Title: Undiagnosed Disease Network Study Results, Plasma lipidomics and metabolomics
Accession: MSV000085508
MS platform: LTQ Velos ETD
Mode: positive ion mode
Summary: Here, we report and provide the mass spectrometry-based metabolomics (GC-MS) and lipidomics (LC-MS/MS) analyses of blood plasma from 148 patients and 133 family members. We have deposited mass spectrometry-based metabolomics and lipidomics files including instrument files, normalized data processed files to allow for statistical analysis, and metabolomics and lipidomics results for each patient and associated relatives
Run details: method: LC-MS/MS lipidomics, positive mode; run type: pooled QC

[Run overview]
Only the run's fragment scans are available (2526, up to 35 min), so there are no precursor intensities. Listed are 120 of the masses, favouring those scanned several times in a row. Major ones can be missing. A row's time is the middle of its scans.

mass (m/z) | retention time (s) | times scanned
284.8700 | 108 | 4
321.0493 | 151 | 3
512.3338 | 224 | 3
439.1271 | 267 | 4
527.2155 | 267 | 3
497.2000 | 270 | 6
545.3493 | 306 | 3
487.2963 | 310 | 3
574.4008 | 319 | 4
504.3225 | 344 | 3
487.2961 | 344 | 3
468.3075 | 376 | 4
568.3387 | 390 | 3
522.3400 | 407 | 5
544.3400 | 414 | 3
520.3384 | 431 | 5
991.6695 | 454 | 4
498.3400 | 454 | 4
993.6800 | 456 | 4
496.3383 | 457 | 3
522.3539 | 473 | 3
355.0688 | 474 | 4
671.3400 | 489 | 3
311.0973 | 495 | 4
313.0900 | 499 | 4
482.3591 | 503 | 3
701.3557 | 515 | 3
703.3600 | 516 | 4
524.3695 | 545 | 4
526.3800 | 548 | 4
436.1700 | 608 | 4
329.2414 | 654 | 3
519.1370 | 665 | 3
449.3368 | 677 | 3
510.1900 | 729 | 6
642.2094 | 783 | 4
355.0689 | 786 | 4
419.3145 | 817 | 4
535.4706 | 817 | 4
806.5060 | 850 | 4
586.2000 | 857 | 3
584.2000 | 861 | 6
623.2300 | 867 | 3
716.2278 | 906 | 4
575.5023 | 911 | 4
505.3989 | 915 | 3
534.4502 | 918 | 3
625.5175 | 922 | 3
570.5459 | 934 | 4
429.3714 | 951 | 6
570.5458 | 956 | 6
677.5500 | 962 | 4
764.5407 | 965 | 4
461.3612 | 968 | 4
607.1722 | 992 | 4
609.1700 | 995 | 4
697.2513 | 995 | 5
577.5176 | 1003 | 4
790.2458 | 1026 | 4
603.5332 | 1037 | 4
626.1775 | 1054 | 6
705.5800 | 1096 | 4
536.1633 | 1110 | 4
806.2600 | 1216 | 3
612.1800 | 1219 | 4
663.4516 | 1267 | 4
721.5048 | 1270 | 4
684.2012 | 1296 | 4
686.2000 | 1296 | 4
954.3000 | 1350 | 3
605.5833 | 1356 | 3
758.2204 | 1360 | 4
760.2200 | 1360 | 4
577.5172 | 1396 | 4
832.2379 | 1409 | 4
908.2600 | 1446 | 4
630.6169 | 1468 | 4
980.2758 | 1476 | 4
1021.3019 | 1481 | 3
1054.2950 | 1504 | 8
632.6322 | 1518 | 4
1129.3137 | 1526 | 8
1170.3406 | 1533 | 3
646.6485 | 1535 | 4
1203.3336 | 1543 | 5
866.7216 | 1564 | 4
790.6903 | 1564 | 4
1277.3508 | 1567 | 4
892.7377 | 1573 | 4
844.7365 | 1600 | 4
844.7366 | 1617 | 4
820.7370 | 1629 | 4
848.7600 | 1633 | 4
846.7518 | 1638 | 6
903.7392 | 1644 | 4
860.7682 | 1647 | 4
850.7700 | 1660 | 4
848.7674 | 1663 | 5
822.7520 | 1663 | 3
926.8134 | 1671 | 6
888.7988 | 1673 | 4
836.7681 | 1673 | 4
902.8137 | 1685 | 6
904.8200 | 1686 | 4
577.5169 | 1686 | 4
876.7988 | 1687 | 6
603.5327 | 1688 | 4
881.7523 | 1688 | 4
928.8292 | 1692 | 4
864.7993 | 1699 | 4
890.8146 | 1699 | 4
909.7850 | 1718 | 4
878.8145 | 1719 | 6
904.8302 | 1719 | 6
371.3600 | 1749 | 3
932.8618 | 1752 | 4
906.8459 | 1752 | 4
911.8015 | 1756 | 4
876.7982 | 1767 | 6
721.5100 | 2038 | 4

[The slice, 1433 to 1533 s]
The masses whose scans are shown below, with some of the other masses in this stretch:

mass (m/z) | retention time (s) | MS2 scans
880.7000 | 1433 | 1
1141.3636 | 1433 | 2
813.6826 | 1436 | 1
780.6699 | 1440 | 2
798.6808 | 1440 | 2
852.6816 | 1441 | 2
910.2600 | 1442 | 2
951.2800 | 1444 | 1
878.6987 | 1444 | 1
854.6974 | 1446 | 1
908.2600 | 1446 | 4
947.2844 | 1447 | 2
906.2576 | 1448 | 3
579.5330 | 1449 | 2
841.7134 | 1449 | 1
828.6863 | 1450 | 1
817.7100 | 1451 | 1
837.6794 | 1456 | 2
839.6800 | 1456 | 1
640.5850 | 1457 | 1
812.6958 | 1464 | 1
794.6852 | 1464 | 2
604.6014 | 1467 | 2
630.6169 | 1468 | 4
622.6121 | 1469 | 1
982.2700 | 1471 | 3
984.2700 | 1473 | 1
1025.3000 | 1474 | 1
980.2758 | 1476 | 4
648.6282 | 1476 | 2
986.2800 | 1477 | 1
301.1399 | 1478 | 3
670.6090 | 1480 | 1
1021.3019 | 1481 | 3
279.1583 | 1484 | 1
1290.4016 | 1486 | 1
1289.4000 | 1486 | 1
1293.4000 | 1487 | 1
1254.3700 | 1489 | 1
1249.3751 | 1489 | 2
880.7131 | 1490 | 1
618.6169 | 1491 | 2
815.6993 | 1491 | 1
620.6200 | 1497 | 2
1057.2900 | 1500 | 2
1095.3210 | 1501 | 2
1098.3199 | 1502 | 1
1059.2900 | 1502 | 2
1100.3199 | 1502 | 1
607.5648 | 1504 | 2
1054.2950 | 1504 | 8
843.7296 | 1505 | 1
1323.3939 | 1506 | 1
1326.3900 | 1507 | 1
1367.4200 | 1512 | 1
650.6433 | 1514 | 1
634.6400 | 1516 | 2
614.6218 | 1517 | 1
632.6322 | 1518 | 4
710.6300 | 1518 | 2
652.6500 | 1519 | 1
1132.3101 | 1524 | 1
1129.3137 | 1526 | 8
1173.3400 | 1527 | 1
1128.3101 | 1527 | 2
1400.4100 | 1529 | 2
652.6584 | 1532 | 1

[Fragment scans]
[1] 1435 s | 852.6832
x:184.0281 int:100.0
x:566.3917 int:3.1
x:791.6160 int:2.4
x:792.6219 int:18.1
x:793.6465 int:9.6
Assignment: Ion formula probably C50H95NO7P+. This scan alone may not settle the call. (p = 0.75).
Peaks:
793.6465 = C48H90O6P+ loss of C2H5NO
184.0281 = C8H9O3P+•

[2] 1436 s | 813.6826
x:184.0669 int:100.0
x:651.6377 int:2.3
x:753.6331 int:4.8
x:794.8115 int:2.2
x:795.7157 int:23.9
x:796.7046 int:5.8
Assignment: Composition C47H94N2O6P+; not identified further. This scan alone may not settle the call. Some main peaks are unassigned, so the spectrum may be mixed.

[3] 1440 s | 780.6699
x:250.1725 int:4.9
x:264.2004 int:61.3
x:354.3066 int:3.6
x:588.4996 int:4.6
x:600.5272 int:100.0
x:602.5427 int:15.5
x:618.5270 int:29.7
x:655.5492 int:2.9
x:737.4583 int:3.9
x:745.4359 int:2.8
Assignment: Composition C47H90NO7+; not identified further. This scan alone may not settle the call.

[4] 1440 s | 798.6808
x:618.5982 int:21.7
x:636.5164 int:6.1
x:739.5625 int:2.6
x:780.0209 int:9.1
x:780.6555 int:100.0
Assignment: Composition C47H92NO8+; not identified further. This scan alone may not settle the call.

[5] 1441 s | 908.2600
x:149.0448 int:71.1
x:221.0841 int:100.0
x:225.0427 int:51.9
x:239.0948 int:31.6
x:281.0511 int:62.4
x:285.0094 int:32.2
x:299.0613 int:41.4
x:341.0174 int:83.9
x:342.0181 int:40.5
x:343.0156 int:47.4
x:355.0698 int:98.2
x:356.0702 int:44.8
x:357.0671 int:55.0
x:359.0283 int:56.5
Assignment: Small ions: 149.0448 C5H9O5+.

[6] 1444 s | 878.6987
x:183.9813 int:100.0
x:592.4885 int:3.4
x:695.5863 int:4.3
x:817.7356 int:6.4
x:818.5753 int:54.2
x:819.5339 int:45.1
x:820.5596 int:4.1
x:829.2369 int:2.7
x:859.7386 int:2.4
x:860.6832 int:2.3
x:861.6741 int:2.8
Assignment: Ion formula probably C52H97NO7P+. This scan alone may not settle the call. Some main peaks are unassigned, so the spectrum may be mixed.

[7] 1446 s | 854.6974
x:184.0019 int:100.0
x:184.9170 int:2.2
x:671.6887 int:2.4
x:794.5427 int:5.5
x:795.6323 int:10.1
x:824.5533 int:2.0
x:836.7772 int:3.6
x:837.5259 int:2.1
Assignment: Ion formula probably C50H97NO7P+. This scan alone may not settle the call.

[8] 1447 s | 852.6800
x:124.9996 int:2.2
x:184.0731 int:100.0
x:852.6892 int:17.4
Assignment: Probably PC O-42:4, C50H94NO7P, as [M+H]+. (p = 0.82).
Peaks:
852.6892 = precursor
184.0731 = C5H15NO4P+

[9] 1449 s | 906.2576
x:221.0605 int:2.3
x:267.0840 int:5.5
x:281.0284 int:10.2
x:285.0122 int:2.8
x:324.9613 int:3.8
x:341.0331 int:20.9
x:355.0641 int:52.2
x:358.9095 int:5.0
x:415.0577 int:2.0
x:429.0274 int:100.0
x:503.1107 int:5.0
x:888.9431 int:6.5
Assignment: Likely siloxane background ion. This scan alone may not settle the call. (p = 0.93)

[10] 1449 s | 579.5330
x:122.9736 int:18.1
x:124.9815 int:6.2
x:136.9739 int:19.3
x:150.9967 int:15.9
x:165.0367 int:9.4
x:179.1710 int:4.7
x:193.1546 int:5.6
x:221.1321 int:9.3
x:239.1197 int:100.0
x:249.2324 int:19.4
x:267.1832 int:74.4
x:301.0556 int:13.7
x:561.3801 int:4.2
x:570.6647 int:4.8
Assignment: Composition C37H71O4+; not identified further. This scan alone may not settle the call.

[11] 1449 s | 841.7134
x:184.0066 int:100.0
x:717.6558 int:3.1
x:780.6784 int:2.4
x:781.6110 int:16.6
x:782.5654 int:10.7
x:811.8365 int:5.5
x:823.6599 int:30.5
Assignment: Probably SM 44:2;O2, C49H97N2O6P, as [M+H]+. This scan alone may not settle the call. (p = 0.83)

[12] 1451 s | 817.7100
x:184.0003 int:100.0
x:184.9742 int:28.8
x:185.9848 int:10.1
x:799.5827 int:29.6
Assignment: C47H98N2O6P+; most likely C47H97N2O6P as [M+H]+. No structure assigned. This scan alone may not settle the call. (p = 0.73).
Peaks:
184.0003 = C3H7NO6P+

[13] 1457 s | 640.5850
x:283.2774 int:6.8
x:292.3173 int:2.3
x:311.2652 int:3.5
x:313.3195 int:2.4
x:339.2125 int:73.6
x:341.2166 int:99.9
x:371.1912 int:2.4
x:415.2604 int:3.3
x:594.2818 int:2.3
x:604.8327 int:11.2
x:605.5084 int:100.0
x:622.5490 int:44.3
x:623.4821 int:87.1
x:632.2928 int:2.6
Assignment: Ion formula probably C39H78NO5+. This scan alone may not settle the call.

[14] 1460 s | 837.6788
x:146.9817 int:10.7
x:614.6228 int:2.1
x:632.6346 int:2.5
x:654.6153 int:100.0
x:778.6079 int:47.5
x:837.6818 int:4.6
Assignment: Probably SM 42:1;O2, C47H95N2O6P, as [M+Na]+. (p = 0.83).
Peaks:
837.6818 = precursor
778.6079 = C44H86NNaO6P+ loss of C3H9N
654.6153 = C42H81NNaO2+
146.9817 = C2H5NaO4P+

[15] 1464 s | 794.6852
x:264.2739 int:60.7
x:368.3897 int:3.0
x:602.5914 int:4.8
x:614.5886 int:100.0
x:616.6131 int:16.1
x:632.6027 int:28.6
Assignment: Probably HexCer 42:1;O2, C48H93NO8, as [M+H-H2O]+. This scan alone may not settle the call. (p = 0.79).
Peaks:
614.5886 = C41H76NO2+

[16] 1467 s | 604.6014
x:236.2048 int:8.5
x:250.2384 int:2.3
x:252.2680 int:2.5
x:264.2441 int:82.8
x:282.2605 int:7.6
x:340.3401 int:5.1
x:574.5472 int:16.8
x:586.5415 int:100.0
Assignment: Composition C40H78NO2+; not identified further. This scan alone may not settle the call. Some main peaks are unassigned, so the spectrum may be mixed.

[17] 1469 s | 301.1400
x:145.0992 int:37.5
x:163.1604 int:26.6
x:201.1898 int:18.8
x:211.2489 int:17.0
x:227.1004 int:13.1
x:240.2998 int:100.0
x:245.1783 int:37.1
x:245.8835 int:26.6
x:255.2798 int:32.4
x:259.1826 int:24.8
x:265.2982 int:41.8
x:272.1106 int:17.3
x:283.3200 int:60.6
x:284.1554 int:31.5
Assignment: Composition C16H22NaO4+; not identified further. This ion alone may not settle the call.

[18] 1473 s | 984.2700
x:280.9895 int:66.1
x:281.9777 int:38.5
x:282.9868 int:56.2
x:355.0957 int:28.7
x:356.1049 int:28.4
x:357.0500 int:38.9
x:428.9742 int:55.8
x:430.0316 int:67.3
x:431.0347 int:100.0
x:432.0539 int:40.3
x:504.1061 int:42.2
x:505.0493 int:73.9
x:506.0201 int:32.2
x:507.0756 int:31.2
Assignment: Likely siloxane background ion. This scan alone may not settle the call. (p = 0.88)

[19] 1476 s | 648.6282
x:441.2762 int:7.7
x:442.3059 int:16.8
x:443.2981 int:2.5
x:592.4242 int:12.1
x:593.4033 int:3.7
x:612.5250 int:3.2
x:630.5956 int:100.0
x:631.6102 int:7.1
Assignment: Ion formula probably C42H82NO3+. This scan alone may not settle the call. (p = 0.71).
Peaks:
630.5956 = C42H78O3+•

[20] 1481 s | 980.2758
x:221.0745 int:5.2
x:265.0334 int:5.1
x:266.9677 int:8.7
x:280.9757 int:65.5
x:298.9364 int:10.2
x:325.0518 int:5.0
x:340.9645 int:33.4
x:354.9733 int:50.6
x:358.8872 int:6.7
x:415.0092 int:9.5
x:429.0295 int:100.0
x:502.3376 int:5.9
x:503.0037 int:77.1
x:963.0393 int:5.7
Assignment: Likely siloxane background ion. This scan alone may not settle the call. (p = 0.93)

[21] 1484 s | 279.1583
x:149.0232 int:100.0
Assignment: C16H23O4+; most likely C16H22O4 as [M+H]+. No structure assigned. (p = 0.77). Likely class: Benzene and substituted derivatives.
Chance of each structure for C16H22O4 [M+H]+:
Dibutyl phthalate, CCCCOC(=O)c1ccccc1C(=O)OCCCC, p=0.27
Diisobutyl phthalate, CC(C)COC(=O)c1ccccc1C(=O)OCC(C)C, p=0.06
Octyl hydrogen phthalate, CCCCCCCCOC(=O)c1ccccc1C(=O)O, p=0.05
none of these, p=0.62
Peaks:
149.0232 = C8H5O3+

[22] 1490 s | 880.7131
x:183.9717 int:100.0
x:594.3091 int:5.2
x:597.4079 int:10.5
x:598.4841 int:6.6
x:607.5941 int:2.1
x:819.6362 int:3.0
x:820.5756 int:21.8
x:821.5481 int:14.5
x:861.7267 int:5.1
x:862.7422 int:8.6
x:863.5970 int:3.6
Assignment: Ion formula probably C52H99NO7P+. This scan alone may not settle the call. Some main peaks are unassigned, so the spectrum may be mixed.

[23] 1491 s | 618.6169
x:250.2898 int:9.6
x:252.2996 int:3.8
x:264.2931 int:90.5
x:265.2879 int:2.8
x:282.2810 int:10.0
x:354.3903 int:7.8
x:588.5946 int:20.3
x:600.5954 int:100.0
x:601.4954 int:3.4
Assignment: Composition C41H80NO2+; not identified further. This scan alone may not settle the call. Some main peaks are unassigned, so the spectrum may be mixed.

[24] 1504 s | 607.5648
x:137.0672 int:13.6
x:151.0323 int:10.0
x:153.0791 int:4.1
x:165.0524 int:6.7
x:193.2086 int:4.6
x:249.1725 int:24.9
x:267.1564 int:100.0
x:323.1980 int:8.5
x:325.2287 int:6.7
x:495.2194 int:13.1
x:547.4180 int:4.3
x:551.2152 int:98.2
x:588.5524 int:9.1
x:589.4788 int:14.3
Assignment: Composition C39H75O4+; not identified further. This scan alone may not settle the call.

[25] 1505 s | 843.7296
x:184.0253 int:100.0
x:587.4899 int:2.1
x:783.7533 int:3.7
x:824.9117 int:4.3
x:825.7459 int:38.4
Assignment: Composition C49H100N2O6P+; not identified further. This scan alone may not settle the call.

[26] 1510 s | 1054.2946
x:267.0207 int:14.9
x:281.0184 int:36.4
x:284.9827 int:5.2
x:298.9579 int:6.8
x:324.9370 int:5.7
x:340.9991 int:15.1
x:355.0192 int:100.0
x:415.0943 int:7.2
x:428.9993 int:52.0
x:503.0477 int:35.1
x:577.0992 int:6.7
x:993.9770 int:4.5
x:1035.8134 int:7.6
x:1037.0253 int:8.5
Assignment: Likely siloxane background ion. This scan alone may not settle the call. (p = 0.93)

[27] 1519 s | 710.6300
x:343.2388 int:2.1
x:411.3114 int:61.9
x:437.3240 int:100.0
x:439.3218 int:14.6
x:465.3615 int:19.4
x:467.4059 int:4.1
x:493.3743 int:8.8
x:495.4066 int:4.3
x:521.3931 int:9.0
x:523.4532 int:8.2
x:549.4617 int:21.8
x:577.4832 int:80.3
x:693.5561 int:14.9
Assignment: Ion formula probably C43H84NO6+. This scan alone may not settle the call. Some main peaks are unassigned, so the spectrum may be mixed.

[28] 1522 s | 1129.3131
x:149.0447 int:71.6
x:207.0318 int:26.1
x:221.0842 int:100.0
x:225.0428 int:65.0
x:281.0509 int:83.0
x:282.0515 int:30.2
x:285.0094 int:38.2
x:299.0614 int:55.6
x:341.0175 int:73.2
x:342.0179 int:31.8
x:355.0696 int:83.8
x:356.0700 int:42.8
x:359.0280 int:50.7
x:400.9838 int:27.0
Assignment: Small ions: 149.0447 C5H9O5+.

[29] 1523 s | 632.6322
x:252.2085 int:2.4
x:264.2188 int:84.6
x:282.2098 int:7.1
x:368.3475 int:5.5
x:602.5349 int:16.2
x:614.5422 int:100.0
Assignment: Composition C42H82NO2+; not identified further. This scan alone may not settle the call. Some main peaks are unassigned, so the spectrum may be mixed.

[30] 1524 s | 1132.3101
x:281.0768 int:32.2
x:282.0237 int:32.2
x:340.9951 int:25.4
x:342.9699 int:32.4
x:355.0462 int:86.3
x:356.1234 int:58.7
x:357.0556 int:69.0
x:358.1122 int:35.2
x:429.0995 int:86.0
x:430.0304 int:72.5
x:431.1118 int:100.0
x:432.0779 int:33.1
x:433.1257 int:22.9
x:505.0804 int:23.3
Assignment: Likely siloxane background ion. This scan alone may not settle the call. (p = 0.93)

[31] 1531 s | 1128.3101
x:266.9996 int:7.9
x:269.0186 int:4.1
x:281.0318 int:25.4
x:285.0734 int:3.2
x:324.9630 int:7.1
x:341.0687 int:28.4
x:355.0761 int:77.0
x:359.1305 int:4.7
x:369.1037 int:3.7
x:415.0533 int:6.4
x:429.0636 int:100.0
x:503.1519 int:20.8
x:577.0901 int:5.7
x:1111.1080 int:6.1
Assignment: Likely siloxane background ion. This scan alone may not settle the call. (p = 0.93)

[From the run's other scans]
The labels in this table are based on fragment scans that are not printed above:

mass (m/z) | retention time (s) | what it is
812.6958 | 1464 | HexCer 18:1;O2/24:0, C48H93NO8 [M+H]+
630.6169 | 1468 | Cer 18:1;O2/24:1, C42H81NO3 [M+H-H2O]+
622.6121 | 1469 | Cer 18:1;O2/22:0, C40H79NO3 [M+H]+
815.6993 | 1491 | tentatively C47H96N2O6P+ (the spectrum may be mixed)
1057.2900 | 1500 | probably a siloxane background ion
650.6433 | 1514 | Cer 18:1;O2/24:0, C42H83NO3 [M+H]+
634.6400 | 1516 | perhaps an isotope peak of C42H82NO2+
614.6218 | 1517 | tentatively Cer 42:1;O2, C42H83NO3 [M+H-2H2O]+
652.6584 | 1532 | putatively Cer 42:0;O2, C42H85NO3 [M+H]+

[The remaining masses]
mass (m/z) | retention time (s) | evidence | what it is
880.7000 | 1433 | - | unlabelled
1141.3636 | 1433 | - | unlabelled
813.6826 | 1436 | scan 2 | probably C47H94N2O6P+ (the spectrum may be mixed)
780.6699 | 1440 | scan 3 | probably C47H90NO7+
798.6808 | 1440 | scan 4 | probably C47H92NO8+
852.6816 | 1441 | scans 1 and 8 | likely PC O-42:4, C50H94NO7P [M+H]+
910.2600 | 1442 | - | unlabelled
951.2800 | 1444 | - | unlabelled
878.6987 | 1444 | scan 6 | tentatively C52H97NO7P+ (the spectrum may be mixed)
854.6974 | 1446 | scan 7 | tentatively C50H97NO7P+
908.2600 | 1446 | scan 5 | unlabelled
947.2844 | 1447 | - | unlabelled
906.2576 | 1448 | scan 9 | probably a siloxane background ion
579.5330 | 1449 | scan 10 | probably C37H71O4+
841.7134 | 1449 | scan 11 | likely SM 44:2;O2, C49H97N2O6P [M+H]+
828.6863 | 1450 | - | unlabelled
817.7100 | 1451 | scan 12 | probably C47H97N2O6P [M+H]+
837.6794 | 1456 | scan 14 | likely SM 42:1;O2, C47H95N2O6P [M+Na]+
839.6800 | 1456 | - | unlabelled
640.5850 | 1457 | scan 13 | tentatively C39H78NO5+
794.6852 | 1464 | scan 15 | likely HexCer 42:1;O2, C48H93NO8 [M+H-H2O]+
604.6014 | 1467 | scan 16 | probably C40H78NO2+ (the spectrum may be mixed)
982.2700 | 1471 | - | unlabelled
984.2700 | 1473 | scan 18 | probably a siloxane background ion
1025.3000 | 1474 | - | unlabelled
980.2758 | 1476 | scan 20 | probably a siloxane background ion
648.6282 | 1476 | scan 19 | tentatively C42H82NO3+
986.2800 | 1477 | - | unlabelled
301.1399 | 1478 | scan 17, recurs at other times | probably C16H22NaO4+ (perhaps background, or a peak's tail)
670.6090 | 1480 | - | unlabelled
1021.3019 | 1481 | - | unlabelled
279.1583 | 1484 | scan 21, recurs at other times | probably C16H22O4 [M+H]+ (perhaps background, or a peak's tail)
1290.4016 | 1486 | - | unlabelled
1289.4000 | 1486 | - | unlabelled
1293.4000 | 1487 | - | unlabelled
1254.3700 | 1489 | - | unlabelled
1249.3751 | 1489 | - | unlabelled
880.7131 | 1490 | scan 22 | tentatively C52H99NO7P+ (the spectrum may be mixed)
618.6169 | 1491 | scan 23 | probably C41H80NO2+ (the spectrum may be mixed)
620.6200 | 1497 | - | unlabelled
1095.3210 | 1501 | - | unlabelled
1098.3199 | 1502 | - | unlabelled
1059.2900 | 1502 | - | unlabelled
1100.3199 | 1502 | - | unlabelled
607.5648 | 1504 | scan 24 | probably C39H75O4+
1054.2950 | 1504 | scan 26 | probably a siloxane background ion
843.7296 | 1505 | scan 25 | probably C49H100N2O6P+
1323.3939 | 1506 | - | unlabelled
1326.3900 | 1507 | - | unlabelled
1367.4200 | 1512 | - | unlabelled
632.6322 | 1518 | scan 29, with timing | probably [M+H-H2O]+ of the molecule that gives 650.6433 (Cer 18:1;O2/24:0)
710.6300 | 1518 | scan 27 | tentatively C43H84NO6+ (the spectrum may be mixed)
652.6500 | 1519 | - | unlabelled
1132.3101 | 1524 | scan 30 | probably a siloxane background ion
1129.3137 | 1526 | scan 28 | unlabelled
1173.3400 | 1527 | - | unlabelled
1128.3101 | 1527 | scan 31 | probably a siloxane background ion
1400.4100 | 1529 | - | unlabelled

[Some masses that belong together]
- At 1514 s, 2 masses probably come from one molecule, Cer 18:1;O2/24:0 (C42H83NO3): 650.6433 [M+H]+ and 632.6322 [M+H-H2O]+.